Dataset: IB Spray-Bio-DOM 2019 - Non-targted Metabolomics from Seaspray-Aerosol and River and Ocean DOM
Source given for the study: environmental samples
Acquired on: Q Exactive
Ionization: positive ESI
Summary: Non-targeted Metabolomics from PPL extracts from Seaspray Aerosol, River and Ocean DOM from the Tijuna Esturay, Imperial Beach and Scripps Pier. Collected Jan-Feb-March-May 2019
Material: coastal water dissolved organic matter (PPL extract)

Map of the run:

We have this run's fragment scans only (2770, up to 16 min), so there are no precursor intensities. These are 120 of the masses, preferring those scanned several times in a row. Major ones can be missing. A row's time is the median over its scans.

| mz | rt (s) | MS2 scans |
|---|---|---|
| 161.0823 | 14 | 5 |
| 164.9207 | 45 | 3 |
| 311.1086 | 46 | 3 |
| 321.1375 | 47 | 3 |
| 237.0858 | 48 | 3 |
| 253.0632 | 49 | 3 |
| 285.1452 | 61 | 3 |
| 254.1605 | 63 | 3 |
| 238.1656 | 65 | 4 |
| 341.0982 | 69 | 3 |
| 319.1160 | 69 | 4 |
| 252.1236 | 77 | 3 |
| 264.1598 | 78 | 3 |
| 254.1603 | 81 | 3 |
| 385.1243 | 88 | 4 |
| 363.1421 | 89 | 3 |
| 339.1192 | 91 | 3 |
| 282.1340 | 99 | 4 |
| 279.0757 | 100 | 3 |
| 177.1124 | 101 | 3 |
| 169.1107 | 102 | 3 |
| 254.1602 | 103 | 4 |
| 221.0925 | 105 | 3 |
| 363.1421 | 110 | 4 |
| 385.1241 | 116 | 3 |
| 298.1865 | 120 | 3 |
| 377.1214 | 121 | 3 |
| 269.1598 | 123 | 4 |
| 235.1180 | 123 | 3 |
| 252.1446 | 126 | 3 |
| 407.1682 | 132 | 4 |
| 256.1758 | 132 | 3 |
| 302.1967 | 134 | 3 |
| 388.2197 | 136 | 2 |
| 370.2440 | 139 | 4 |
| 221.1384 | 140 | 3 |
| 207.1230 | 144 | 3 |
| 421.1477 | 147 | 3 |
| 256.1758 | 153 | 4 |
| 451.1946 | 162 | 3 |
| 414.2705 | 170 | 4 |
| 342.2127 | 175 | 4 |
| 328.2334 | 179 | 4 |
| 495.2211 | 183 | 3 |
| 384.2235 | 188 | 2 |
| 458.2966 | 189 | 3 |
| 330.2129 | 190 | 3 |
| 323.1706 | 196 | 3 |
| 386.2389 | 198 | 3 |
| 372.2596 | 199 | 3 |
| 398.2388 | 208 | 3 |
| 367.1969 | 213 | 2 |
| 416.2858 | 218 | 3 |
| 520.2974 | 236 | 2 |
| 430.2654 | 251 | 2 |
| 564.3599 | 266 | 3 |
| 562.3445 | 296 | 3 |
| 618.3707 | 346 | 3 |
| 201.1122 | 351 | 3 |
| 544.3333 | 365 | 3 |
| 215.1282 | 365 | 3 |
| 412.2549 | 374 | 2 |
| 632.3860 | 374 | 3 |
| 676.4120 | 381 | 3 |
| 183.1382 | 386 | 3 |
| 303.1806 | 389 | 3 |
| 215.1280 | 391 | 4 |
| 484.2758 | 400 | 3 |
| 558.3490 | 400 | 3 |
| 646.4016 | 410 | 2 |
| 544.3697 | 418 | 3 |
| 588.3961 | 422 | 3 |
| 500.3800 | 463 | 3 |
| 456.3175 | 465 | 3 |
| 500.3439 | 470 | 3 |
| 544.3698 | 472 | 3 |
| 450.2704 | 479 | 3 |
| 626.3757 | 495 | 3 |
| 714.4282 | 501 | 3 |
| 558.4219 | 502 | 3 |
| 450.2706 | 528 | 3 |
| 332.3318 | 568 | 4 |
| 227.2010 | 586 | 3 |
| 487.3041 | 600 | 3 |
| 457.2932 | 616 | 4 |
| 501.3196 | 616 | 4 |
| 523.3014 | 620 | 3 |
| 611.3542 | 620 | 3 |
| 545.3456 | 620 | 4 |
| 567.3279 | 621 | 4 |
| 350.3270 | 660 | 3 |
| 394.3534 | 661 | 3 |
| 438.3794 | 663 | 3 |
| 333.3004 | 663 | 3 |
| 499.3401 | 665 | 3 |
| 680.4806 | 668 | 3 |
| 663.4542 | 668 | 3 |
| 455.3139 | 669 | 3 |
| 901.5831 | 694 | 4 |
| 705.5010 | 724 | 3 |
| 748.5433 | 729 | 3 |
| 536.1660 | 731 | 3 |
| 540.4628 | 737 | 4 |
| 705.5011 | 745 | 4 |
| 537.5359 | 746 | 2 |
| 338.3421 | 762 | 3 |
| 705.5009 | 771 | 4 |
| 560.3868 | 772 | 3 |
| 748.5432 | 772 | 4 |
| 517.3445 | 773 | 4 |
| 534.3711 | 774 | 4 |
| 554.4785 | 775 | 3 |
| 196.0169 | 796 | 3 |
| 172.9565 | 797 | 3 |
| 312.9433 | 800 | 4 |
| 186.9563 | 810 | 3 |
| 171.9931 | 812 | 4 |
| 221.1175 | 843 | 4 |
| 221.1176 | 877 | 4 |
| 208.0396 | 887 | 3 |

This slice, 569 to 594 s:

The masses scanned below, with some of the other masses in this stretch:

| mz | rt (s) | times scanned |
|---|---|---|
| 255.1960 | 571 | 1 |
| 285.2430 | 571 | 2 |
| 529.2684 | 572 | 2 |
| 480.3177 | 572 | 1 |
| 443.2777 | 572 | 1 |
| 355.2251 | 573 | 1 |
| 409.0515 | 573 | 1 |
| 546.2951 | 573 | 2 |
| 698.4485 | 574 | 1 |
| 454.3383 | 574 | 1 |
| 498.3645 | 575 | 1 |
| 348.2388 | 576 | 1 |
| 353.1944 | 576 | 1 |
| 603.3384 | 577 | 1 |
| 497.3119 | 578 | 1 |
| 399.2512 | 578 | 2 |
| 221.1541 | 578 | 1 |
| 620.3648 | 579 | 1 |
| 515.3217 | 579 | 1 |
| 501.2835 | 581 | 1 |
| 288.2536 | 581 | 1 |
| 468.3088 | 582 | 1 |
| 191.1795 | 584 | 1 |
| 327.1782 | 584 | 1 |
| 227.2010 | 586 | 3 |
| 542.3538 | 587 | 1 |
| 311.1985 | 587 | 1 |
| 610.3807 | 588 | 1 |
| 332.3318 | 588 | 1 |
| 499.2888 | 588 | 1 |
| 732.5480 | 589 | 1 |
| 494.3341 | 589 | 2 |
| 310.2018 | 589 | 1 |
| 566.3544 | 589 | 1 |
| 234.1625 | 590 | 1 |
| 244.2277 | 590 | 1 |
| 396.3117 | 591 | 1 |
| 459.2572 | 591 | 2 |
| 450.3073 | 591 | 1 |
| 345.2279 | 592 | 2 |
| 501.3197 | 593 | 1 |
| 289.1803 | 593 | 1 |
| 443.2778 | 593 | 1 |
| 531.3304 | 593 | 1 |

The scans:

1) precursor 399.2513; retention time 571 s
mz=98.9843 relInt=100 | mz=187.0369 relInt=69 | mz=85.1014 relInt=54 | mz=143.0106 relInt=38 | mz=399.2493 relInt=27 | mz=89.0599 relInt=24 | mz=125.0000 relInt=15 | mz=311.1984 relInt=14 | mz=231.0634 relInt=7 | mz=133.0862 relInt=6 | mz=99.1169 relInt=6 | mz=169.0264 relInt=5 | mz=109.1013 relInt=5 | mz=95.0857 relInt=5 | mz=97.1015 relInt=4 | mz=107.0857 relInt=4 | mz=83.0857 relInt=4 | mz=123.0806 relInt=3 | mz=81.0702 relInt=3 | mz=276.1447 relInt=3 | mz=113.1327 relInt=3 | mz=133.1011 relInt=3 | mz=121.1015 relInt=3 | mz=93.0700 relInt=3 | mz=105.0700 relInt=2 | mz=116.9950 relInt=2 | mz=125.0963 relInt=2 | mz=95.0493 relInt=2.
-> C18H40O7P+; most likely C18H39O7P as [M+H]+. No structure assigned. (p = 0.94). Likely class: Organic phosphoric acids and derivatives.
Peak formulas, by exact mass:
399.2493 precursor
311.1984 C14H32O5P+
231.0634 C6H16O7P+
187.0369 C4H12O6P+
169.0264 C4H10O5P+
143.0106 C2H8O5P+
125.0000 C2H6O4P+
109.1013 C8H13+
107.0857 C8H11+
99.1169 C7H15+
98.9843 H4O4P+
97.1015 C7H13+
95.0857 C7H11+
89.0599 C4H9O2+
85.1014 C6H13+
Candidates for C18H39O7P [M+H]+, with the chance of each:
12% CCCCCCCCCCCCOCCOP(=O)(O)OCCOCCO (in silico)
88% other

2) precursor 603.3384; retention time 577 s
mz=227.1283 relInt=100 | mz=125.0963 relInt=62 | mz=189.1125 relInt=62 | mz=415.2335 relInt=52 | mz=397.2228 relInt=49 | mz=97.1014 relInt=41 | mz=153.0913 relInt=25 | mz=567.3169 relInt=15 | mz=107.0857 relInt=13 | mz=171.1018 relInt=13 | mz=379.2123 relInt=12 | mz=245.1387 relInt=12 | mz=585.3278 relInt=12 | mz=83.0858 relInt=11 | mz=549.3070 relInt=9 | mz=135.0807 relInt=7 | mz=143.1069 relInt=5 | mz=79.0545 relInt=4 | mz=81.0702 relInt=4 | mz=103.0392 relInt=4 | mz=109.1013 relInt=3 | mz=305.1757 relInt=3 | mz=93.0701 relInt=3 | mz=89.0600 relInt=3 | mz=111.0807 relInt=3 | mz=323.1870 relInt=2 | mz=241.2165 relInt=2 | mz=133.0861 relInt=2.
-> Ion formula C30H51O12+; adduct and structure open. (p = 0.97).
Peak formulas, by exact mass:
585.3278 C30H49O11+
567.3169 C30H47O10+
549.3070 C30H45O9+
415.2335 C21H35O8+
397.2228 C21H33O7+
379.2123 C21H31O6+
245.1387 C12H21O5+
227.1283 C12H19O4+
189.1125 C9H17O4+
171.1018 C9H15O3+
153.0913 C9H13O2+
143.1069 C8H15O2+
135.0807 C9H11O+
125.0963 C8H13O+
107.0857 C8H11+
97.1014 C7H13+
83.0858 C6H11+
81.0702 C6H9+
79.0545 C6H7+

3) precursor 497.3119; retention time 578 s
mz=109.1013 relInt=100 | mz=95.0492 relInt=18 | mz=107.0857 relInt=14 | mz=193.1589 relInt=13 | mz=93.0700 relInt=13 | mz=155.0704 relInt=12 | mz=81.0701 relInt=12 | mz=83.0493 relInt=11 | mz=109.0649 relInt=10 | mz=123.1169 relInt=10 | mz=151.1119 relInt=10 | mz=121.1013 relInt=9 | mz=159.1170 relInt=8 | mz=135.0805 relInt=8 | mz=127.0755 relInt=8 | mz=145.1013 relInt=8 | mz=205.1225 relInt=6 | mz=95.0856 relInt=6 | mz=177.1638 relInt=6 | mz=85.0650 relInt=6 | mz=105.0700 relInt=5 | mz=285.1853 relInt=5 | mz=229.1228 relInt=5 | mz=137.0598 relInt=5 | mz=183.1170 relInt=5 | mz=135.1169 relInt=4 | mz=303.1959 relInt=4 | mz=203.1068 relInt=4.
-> C27H45O8+; most likely C27H44O8 as [M+H]+. No structure assigned. (p = 0.85).
Peak formulas, by exact mass:
303.1959 C19H27O3+
229.1228 C15H17O2+
205.1225 C13H17O2+
203.1068 C13H15O2+
193.1589 C13H21O+
183.1170 C14H15+
177.1638 C13H21+
159.1170 C12H15+
155.0704 C8H11O3+
151.1119 C10H15O+
145.1013 C11H13+
137.0598 C8H9O2+
135.1169 C10H15+
135.0805 C9H11O+
127.0755 C7H11O2+
123.1169 C9H15+
121.1013 C9H13+
109.1013 C8H13+
109.0649 C7H9O+
107.0857 C8H11+
105.0700 C8H9+
95.0856 C7H11+
95.0492 C6H7O+
93.0700 C7H9+
85.0650 C5H9O+
83.0493 C5H7O+
81.0701 C6H9+

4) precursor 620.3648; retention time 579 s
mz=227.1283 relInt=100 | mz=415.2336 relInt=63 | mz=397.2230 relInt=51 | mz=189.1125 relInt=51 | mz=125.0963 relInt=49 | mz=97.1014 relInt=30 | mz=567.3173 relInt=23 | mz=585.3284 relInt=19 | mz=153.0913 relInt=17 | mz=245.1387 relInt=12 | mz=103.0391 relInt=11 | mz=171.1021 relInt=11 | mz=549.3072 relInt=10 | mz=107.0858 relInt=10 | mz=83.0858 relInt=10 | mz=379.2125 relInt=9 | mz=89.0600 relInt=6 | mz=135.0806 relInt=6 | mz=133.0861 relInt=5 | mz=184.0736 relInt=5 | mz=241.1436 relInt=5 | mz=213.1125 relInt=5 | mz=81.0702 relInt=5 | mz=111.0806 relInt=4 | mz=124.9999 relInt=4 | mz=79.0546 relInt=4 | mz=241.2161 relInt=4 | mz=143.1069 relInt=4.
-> Tentative composition C30H54NO12+.
Peak formulas, by exact mass:
585.3284 C30H49O11+
567.3173 C30H47O10+
549.3072 C30H45O9+
415.2336 C21H35O8+
397.2230 C21H33O7+
245.1387 C12H21O5+
241.2161 C15H29O2+
241.1436 C13H21O4+
227.1283 C12H19O4+
213.1125 C11H17O4+
189.1125 C9H17O4+
171.1021 C9H15O3+
153.0913 C9H13O2+
135.0806 C9H11O+
125.0963 C8H13O+
111.0806 C7H11O+
107.0858 C8H11+
103.0391 C4H7O3+
97.1014 C7H13+
89.0600 C4H9O2+
83.0858 C6H11+
81.0702 C6H9+
79.0546 C6H7+

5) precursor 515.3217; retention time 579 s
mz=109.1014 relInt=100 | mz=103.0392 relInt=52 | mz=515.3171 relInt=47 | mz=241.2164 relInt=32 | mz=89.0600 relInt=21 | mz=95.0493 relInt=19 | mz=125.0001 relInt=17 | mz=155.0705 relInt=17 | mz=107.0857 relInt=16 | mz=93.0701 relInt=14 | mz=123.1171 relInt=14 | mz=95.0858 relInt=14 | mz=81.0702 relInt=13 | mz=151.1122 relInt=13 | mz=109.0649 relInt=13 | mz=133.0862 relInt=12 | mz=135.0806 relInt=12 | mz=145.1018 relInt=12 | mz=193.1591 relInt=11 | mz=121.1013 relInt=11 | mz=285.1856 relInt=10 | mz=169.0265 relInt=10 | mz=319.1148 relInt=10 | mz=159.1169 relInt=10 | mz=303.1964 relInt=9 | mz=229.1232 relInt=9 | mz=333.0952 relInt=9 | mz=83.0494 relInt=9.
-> C27H47O9+; most likely C27H46O9 as [M+H]+. No structure assigned. Another ion of the same compound would help confirm this. (p = 0.81).
Peak formulas, by exact mass:
515.3171 precursor
241.2164 C15H29O2+
229.1232 C15H17O2+
193.1591 C13H21O+
159.1169 C12H15+
155.0705 C8H11O3+
151.1122 C10H15O+
145.1018 C11H13+
135.0806 C9H11O+
123.1171 C9H15+
121.1013 C9H13+
109.1014 C8H13+
109.0649 C7H9O+
107.0857 C8H11+
103.0392 C4H7O3+
95.0858 C7H11+
95.0493 C6H7O+
93.0701 C7H9+
89.0600 C4H9O2+
83.0494 C5H7O+
81.0702 C6H9+

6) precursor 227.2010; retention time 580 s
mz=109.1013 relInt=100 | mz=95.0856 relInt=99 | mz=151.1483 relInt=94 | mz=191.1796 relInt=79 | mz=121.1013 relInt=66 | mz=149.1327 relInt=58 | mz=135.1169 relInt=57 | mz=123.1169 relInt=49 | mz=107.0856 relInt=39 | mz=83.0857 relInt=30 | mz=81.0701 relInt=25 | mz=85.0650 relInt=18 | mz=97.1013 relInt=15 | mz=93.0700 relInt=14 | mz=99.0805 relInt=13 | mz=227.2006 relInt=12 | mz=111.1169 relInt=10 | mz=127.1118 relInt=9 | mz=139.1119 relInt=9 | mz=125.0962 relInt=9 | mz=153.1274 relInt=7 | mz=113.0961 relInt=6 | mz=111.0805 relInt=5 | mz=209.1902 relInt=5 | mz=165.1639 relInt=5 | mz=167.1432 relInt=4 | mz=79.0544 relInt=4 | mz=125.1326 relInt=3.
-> Ion formula C14H27O2+; adduct and structure open. (p = 1.00).
Peak formulas, by exact mass:
227.2006 precursor
209.1902 C14H25O+
191.1796 C14H23+
167.1432 C11H19O+
165.1639 C12H21+
153.1274 C10H17O+
151.1483 C11H19+
149.1327 C11H17+
139.1119 C9H15O+
127.1118 C8H15O+
125.0962 C8H13O+
123.1169 C9H15+
121.1013 C9H13+
113.0961 C7H13O+
111.1169 C8H15+
111.0805 C7H11O+
109.1013 C8H13+
107.0856 C8H11+
99.0805 C6H11O+
97.1013 C7H13+
95.0856 C7H11+
93.0700 C7H9+
85.0650 C5H9O+
83.0857 C6H11+
81.0701 C6H9+

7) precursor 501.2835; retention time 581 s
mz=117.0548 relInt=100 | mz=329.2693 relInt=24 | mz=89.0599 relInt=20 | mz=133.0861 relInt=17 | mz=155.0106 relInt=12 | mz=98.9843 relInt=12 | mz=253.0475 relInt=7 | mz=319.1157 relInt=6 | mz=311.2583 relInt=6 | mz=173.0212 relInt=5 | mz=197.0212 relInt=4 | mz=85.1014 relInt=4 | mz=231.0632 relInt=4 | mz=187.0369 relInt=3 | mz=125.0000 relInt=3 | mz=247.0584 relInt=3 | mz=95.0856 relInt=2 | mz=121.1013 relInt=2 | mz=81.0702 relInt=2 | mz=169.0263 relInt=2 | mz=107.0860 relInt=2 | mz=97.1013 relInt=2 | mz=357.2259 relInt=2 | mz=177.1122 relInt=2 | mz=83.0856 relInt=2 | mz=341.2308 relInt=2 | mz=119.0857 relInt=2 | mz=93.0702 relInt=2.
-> A weak lead: LPG 16:0;O, C22H45O10P, [M+H]+. (p = 0.60).
Peak formulas, by exact mass:
329.2693 C19H37O4+
319.1157 C10H24O9P+
311.2583 C19H35O3+
253.0475 C8H14O7P+
197.0212 C5H10O6P+
173.0212 C3H10O6P+
155.0106 C3H8O5P+
117.0548 C5H9O3+
98.9843 H4O4P+
89.0599 C4H9O2+
85.1014 C6H13+

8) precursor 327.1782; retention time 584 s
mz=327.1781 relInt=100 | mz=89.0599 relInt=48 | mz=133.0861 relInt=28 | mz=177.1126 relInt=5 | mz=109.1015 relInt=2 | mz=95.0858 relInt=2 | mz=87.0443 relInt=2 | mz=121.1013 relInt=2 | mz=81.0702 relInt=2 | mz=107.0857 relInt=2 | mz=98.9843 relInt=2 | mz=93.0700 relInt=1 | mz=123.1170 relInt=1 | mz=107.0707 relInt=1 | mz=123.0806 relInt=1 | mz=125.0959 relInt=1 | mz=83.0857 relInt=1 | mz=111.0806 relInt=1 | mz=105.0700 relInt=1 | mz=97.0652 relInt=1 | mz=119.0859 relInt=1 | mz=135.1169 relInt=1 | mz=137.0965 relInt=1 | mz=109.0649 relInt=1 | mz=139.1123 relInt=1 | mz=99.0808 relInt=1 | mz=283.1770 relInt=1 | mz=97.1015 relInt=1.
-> C15H28NaO6+; most likely C15H28O6 as [M+Na]+. No structure assigned. Another ion of the same compound would help confirm this. (p = 0.70).
Peak formulas, by exact mass:
327.1781 precursor
109.1015 C8H13+
95.0858 C7H11+
89.0599 C4H9O2+
87.0443 C4H7O2+

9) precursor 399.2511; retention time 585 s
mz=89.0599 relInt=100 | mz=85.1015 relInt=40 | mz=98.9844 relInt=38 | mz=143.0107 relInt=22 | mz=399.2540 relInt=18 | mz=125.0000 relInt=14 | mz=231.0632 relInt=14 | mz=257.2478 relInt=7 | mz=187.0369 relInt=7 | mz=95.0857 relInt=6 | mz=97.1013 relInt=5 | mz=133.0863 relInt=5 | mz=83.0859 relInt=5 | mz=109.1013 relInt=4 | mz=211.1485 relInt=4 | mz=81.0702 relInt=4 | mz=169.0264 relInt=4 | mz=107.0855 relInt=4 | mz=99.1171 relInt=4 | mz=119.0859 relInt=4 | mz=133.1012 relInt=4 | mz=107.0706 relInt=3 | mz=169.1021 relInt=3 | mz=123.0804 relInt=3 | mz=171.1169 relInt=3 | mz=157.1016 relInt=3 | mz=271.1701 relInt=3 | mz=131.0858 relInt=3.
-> [M+H]+ of C18H39O7P; a weak lead is 2-[2-(2-dodecoxyethoxy)ethoxy]ethyl dihydrogen phosphate, CCCCCCCCCCCCOCCOCCOCCOP(=O)(O)O or something close to it. (p = 0.52). Likely class: Organic phosphoric acids and derivatives.
Peak formulas, by exact mass:
399.2540 precursor
257.2478 C16H33O2+
231.0632 C6H16O7P+
211.1485 C16H19+
187.0369 C4H12O6P+
169.0264 C4H10O5P+
143.0107 C2H8O5P+
125.0000 C2H6O4P+
109.1013 C8H13+
107.0855 C8H11+
98.9844 H4O4P+
97.1013 C7H13+
95.0857 C7H11+
89.0599 C4H9O2+
85.1015 C6H13+
83.0859 C6H11+
81.0702 C6H9+

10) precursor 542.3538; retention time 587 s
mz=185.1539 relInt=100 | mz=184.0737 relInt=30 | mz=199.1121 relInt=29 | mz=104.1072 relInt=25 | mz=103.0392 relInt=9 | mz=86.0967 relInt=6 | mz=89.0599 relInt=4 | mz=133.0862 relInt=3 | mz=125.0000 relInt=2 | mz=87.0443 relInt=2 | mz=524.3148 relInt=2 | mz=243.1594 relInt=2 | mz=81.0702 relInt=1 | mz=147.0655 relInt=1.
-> Ion formula C25H52NO11+; adduct and structure open. A better scan would help confirm this. (p = 0.94).
Peak formulas, by exact mass:
199.1121 C14H15O+
185.1539 C11H21O2+
103.0392 C4H7O3+

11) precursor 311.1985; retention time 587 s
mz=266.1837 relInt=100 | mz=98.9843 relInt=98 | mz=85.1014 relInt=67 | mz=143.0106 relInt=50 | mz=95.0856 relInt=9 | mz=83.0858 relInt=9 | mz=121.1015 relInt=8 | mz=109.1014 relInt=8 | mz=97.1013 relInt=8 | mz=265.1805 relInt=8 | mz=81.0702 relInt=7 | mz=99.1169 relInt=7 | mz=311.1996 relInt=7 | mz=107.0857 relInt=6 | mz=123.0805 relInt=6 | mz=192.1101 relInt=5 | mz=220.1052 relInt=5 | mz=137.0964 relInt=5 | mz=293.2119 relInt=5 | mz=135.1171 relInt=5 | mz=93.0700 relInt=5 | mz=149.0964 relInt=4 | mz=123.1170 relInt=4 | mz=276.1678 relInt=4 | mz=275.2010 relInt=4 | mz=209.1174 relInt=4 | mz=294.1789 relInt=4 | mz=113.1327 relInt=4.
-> C14H32O5P+; most likely C14H31O5P as [M+H]+. No structure assigned. (p = 0.82).
Peak formulas, by exact mass:
311.1996 precursor
149.0964 C10H13O+
143.0106 C2H8O5P+
137.0964 C9H13O+
135.1171 C10H15+
123.1170 C9H15+
123.0805 C8H11O+
121.1015 C9H13+
109.1014 C8H13+
107.0857 C8H11+
99.1169 C7H15+
98.9843 H4O4P+
97.1013 C7H13+
95.0856 C7H11+
93.0700 C7H9+
85.1014 C6H13+
83.0858 C6H11+
81.0702 C6H9+

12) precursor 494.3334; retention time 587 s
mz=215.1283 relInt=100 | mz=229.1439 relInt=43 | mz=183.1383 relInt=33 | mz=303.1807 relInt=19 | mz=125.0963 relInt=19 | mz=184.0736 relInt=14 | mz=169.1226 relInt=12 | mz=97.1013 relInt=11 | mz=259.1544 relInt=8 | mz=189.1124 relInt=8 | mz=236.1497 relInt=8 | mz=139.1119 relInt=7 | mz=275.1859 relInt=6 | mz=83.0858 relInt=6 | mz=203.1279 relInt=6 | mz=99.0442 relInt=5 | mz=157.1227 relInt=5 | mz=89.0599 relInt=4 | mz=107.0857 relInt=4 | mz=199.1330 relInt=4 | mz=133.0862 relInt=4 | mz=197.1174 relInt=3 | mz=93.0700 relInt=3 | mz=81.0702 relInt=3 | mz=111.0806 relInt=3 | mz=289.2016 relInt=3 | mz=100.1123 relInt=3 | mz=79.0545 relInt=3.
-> C24H48NO9+; most likely C24H44O9 as [M+NH4]+. No structure assigned. (p = 0.95).
Peak formulas, by exact mass:
303.1807 C15H27O6+
275.1859 C14H27O5+
259.1544 C13H23O5+
236.1497 C10H22NO5+
229.1439 C12H21O4+
215.1283 C11H19O4+
203.1279 C10H19O4+
189.1124 C9H17O4+
183.1383 C11H19O2+
169.1226 C10H17O2+
157.1227 C9H17O2+
139.1119 C9H15O+
125.0963 C8H13O+
99.0442 C5H7O2+
97.1013 C7H13+
89.0599 C4H9O2+
83.0858 C6H11+

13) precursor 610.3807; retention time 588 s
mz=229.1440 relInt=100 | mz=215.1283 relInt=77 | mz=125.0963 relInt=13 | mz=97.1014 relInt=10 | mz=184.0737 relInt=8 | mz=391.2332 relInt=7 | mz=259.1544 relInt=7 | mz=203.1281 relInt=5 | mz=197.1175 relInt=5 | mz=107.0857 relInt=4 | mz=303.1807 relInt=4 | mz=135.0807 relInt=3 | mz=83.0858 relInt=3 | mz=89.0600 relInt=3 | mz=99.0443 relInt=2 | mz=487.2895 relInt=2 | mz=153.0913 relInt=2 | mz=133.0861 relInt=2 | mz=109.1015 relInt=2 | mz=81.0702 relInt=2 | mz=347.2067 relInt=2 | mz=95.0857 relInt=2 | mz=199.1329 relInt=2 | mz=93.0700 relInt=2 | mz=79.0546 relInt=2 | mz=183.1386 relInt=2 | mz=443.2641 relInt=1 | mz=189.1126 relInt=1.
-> Tentative composition C29H56NO12+. (p = 0.56).
Peak formulas, by exact mass:
391.2332 C19H35O8+
259.1544 C13H23O5+
229.1440 C12H21O4+
215.1283 C11H19O4+
203.1281 C10H19O4+
197.1175 C11H17O3+
125.0963 C8H13O+
107.0857 C8H11+
97.1014 C7H13+

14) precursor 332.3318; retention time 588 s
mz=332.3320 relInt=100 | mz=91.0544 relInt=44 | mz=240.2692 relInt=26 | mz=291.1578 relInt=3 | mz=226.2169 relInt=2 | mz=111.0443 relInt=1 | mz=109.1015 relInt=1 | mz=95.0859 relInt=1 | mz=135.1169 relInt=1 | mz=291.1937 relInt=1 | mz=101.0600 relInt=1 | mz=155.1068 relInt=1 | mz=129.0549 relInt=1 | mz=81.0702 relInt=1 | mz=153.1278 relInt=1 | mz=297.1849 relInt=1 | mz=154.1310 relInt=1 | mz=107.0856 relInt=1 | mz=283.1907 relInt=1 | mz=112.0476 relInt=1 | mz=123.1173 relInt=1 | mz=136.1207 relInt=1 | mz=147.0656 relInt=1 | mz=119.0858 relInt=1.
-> Benzyl-dimethyl-tetradecylammonium, CCCCCCCCCCCCCC[N+](C)(C)Cc1ccccc1 or a close isomer (C23H42N, [M]+). (p = 0.94). Likely class: Benzene and substituted derivatives.
Peak formulas, by exact mass:
332.3320 precursor
240.2692 C16H34N+
91.0544 C7H7+

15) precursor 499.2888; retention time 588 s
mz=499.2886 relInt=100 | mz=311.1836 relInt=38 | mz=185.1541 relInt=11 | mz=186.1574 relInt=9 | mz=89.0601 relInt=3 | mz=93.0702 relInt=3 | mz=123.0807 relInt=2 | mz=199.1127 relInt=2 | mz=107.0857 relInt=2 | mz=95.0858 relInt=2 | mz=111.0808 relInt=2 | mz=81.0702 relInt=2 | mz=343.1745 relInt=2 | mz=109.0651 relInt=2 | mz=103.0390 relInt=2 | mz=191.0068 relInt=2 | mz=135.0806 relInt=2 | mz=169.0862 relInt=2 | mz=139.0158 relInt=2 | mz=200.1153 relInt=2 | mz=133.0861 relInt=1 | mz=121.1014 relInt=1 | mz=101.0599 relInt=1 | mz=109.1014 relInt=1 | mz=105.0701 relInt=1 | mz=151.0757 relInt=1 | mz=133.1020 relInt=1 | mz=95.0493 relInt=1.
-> Comes out with scan 12, and together they fit one molecule, C24H44O9, as [M+NH4]+ there and [M+Na]+ here. That would make the ion C24H44NaO9+.
Peak formulas, by exact mass:
499.2886 precursor
311.1836 C15H28NaO5+
199.1127 C14H15O+
185.1541 C11H21O2+
135.0806 C9H11O+
123.0807 C8H11O+
111.0808 C7H11O+
109.0651 C7H9O+
107.0857 C8H11+
103.0390 C4H7O3+
95.0858 C7H11+
93.0702 C7H9+
89.0601 C4H9O2+
81.0702 C6H9+

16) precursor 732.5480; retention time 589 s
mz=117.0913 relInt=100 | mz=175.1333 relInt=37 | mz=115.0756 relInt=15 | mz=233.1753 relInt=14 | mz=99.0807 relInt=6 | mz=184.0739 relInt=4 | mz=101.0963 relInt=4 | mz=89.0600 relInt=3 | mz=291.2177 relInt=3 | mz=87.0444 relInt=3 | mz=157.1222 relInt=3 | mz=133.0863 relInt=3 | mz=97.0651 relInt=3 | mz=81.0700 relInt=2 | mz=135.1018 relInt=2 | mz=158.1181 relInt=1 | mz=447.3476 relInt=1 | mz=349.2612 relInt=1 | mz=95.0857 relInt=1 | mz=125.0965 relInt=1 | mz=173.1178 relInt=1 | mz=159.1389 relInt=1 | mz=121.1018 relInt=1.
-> Tentatively PPG (12), CC(O)COC(C)COC(C)COC(C)COC(C)COC(C)COC(C)COC(C)COC(C)COC(C)COC(C)COC(C)CO (C36H74O13, [M+NH4]+). (p = 0.69).
Peak formulas, by exact mass:
233.1753 C12H25O4+
175.1333 C9H19O3+
117.0913 C6H13O2+
115.0756 C6H11O2+
99.0807 C6H11O+
Candidates for C36H74O13 [M+NH4]+, with the chance of each:
69% PPG (12), CC(O)COC(C)COC(C)COC(C)COC(C)COC(C)COC(C)COC(C)COC(C)COC(C)COC(C)COC(C)CO
5% OCCCOCCCOCCCOCCCOCCCOCCCOCCCOCCCOCCCOCCCOCCCOCCCO
26% other

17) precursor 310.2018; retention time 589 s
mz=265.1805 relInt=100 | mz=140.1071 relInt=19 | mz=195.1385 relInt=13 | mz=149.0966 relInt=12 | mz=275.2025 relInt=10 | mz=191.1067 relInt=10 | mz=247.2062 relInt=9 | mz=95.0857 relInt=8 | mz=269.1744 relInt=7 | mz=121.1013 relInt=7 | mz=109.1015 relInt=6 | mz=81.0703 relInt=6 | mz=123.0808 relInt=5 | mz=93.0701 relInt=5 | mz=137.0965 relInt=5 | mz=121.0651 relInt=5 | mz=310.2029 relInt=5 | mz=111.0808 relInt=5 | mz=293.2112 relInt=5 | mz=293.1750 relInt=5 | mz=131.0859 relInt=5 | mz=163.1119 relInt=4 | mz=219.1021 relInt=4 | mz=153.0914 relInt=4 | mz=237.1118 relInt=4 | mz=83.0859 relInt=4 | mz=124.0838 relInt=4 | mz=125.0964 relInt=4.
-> Ion formula C17H28NO4+; adduct and structure open. (p = 0.99).
Peak formulas, by exact mass:
310.2029 precursor
293.1750 C17H25O4+
269.1744 C15H25O4+
265.1805 C16H25O3+
237.1118 C13H17O4+
195.1385 C12H19O2+
191.1067 C12H15O2+
163.1119 C11H15O+
153.0914 C9H13O2+
149.0966 C10H13O+
137.0965 C9H13O+
131.0859 C10H11+
123.0808 C8H11O+
121.1013 C9H13+
121.0651 C8H9O+
111.0808 C7H11O+
109.1015 C8H13+
95.0857 C7H11+
93.0701 C7H9+
81.0703 C6H9+

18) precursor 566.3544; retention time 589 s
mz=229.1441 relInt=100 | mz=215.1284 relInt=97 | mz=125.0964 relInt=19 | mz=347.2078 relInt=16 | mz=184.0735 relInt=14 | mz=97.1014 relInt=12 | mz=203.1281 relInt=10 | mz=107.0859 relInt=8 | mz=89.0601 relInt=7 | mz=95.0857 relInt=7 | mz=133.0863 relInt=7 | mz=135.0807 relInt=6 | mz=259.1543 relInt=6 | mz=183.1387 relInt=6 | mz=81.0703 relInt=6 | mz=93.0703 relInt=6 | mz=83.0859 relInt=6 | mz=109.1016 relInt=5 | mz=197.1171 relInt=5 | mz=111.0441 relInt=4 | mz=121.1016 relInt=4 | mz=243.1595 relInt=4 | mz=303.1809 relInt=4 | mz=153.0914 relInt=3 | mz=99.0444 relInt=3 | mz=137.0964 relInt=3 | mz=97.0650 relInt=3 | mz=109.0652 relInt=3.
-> C27H52NO11+; most likely C27H48O11 as [M+NH4]+. No structure assigned. (p = 0.99). Likely class: Carboxylic acids and derivatives.
Peak formulas, by exact mass:
347.2078 C17H31O7+
259.1543 C13H23O5+
229.1441 C12H21O4+
215.1284 C11H19O4+
203.1281 C10H19O4+
197.1171 C11H17O3+
183.1387 C11H19O2+
135.0807 C9H11O+
125.0964 C8H13O+
111.0441 C6H7O2+
109.1016 C8H13+
107.0859 C8H11+
97.1014 C7H13+
95.0857 C7H11+
93.0703 C7H9+
89.0601 C4H9O2+
83.0859 C6H11+
81.0703 C6H9+

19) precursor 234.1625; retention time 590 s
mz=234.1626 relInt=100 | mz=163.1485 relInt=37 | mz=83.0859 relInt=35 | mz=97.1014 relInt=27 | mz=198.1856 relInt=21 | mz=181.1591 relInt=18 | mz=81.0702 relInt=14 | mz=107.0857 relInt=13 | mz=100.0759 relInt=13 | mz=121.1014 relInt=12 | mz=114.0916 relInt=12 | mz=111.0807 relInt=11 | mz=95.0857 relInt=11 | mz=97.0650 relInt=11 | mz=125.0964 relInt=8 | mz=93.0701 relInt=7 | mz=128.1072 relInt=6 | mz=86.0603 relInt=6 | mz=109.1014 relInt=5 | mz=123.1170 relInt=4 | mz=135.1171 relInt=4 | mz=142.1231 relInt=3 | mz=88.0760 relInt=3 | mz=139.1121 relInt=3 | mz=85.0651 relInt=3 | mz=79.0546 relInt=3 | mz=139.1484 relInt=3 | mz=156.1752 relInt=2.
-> Tentative composition C12H25ClNO+. (p = 0.79).
Peak formulas, by exact mass:
234.1626 precursor
198.1856 C12H24NO+
156.1752 C10H22N+
142.1231 C8H16NO+
139.1484 C10H19+
128.1072 C7H14NO+
125.0964 C8H13O+
123.1170 C9H15+
121.1014 C9H13+
114.0916 C6H12NO+
111.0807 C7H11O+
109.1014 C8H13+
107.0857 C8H11+
100.0759 C5H10NO+
97.1014 C7H13+
97.0650 C6H9O+
95.0857 C7H11+
93.0701 C7H9+
88.0760 C4H10NO+
86.0603 C4H8NO+
85.0651 C5H9O+
83.0859 C6H11+
81.0702 C6H9+
79.0546 C6H7+

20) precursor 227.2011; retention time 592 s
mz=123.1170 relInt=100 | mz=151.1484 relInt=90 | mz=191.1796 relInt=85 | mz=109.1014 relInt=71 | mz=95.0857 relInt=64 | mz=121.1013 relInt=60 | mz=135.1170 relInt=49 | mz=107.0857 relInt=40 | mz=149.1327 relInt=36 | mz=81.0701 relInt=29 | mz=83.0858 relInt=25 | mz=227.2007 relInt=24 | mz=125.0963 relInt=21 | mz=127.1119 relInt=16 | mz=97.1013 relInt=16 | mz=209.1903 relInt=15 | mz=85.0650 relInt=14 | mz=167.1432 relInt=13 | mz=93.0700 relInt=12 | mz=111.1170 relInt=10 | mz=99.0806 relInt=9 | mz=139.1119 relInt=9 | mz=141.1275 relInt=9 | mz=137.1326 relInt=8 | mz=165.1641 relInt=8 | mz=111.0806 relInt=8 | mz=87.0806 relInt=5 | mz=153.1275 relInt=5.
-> Ion formula C14H27O2+; adduct and structure open. (p = 1.00).
Peak formulas, by exact mass:
227.2007 precursor
209.1903 C14H25O+
191.1796 C14H23+
167.1432 C11H19O+
165.1641 C12H21+
153.1275 C10H17O+
151.1484 C11H19+
149.1327 C11H17+
141.1275 C9H17O+
139.1119 C9H15O+
137.1326 C10H17+
127.1119 C8H15O+
125.0963 C8H13O+
123.1170 C9H15+
121.1013 C9H13+
111.1170 C8H15+
111.0806 C7H11O+
109.1014 C8H13+
107.0857 C8H11+
99.0806 C6H11O+
97.1013 C7H13+
95.0857 C7H11+
93.0700 C7H9+
87.0806 C5H11O+
85.0650 C5H9O+
83.0858 C6H11+
81.0701 C6H9+

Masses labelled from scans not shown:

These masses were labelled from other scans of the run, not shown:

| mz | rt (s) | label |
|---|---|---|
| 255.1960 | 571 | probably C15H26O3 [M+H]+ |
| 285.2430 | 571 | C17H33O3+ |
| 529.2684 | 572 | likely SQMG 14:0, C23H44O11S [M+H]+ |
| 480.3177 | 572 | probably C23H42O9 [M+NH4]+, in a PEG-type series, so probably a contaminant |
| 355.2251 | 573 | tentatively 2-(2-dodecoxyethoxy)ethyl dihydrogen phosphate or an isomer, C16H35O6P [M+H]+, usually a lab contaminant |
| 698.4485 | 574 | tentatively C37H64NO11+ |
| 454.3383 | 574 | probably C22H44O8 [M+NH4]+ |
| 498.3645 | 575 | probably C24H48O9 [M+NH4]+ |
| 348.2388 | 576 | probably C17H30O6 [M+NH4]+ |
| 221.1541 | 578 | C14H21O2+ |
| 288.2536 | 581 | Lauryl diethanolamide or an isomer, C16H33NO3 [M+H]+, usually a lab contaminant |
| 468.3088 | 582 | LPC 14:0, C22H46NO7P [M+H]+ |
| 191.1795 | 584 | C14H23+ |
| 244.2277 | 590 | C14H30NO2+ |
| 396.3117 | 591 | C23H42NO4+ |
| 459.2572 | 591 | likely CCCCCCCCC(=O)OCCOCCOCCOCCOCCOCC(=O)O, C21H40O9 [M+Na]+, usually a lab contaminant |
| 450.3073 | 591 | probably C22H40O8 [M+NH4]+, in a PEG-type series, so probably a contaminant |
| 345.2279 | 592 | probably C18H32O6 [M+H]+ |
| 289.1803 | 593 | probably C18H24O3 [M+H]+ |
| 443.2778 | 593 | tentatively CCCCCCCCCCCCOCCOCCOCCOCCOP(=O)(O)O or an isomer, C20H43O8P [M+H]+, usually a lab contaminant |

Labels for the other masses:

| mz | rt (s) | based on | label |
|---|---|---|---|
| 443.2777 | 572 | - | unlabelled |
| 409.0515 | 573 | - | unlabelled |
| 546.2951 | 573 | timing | probably [M+NH4]+ of the molecule that gives 529.2684 (likely SQMG 14:0) |
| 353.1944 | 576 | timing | probably [M+Na]+ of the molecule that gives 348.2388 (C17H30O6) |
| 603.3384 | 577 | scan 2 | C30H51O12+ |
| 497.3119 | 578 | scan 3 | probably C27H44O8 [M+H]+ |
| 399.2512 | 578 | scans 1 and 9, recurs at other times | tentatively 2-[2-(2-dodecoxyethoxy)ethoxy]ethyl dihydrogen phosphate or an isomer, C18H39O7P [M+H]+, usually a lab contaminant (perhaps background, or a peak's tail) |
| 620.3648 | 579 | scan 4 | tentatively C30H54NO12+ |
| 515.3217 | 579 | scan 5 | probably C27H46O9 [M+H]+ |
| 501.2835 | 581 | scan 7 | tentatively LPG 16:0;O, C22H45O10P [M+H]+ |
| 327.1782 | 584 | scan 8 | probably C15H28O6 [M+Na]+ |
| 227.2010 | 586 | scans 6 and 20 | C14H27O2+ |
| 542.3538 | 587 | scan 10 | probably C25H52NO11+ |
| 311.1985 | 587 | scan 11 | probably C14H31O5P [M+H]+ |
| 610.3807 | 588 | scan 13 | tentatively C29H56NO12+ |
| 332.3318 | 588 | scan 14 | Benzyl-dimethyl-tetradecylammonium or an isomer, C23H42N [M]+, usually a lab contaminant |
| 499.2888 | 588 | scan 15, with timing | probably [M+Na]+ of the molecule that gives 494.3341 (C24H44O9), in a PEG-type series, so probably a contaminant |
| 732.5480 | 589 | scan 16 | tentatively PPG (12), C36H74O13 [M+NH4]+, usually a lab contaminant |
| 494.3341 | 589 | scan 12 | probably C24H44O9 [M+NH4]+, in a PEG-type series, so probably a contaminant |
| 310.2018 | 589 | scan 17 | C17H28NO4+ |
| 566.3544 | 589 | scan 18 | probably C27H48O11 [M+NH4]+ |
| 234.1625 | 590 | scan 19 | tentatively C12H25ClNO+ |
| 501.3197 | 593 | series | probably a PEG-type polymer or detergent, one of a series 44.026 Da apart in neutral mass |
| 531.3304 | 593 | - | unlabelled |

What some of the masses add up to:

- At 572 s, 2 masses probably come from one molecule, likely SQMG 14:0 (C23H44O11S): 529.2684 [M+H]+ and 546.2951 [M+NH4]+.
- At 576 s, 2 masses probably come from one molecule, C17H30O6: 348.2388 [M+NH4]+ and 353.1944 [M+Na]+.
- At 589 s, 2 masses probably come from one molecule, C24H44O9, in a PEG-type series, so probably a contaminant: 494.3341 [M+NH4]+ and 499.2888 [M+Na]+.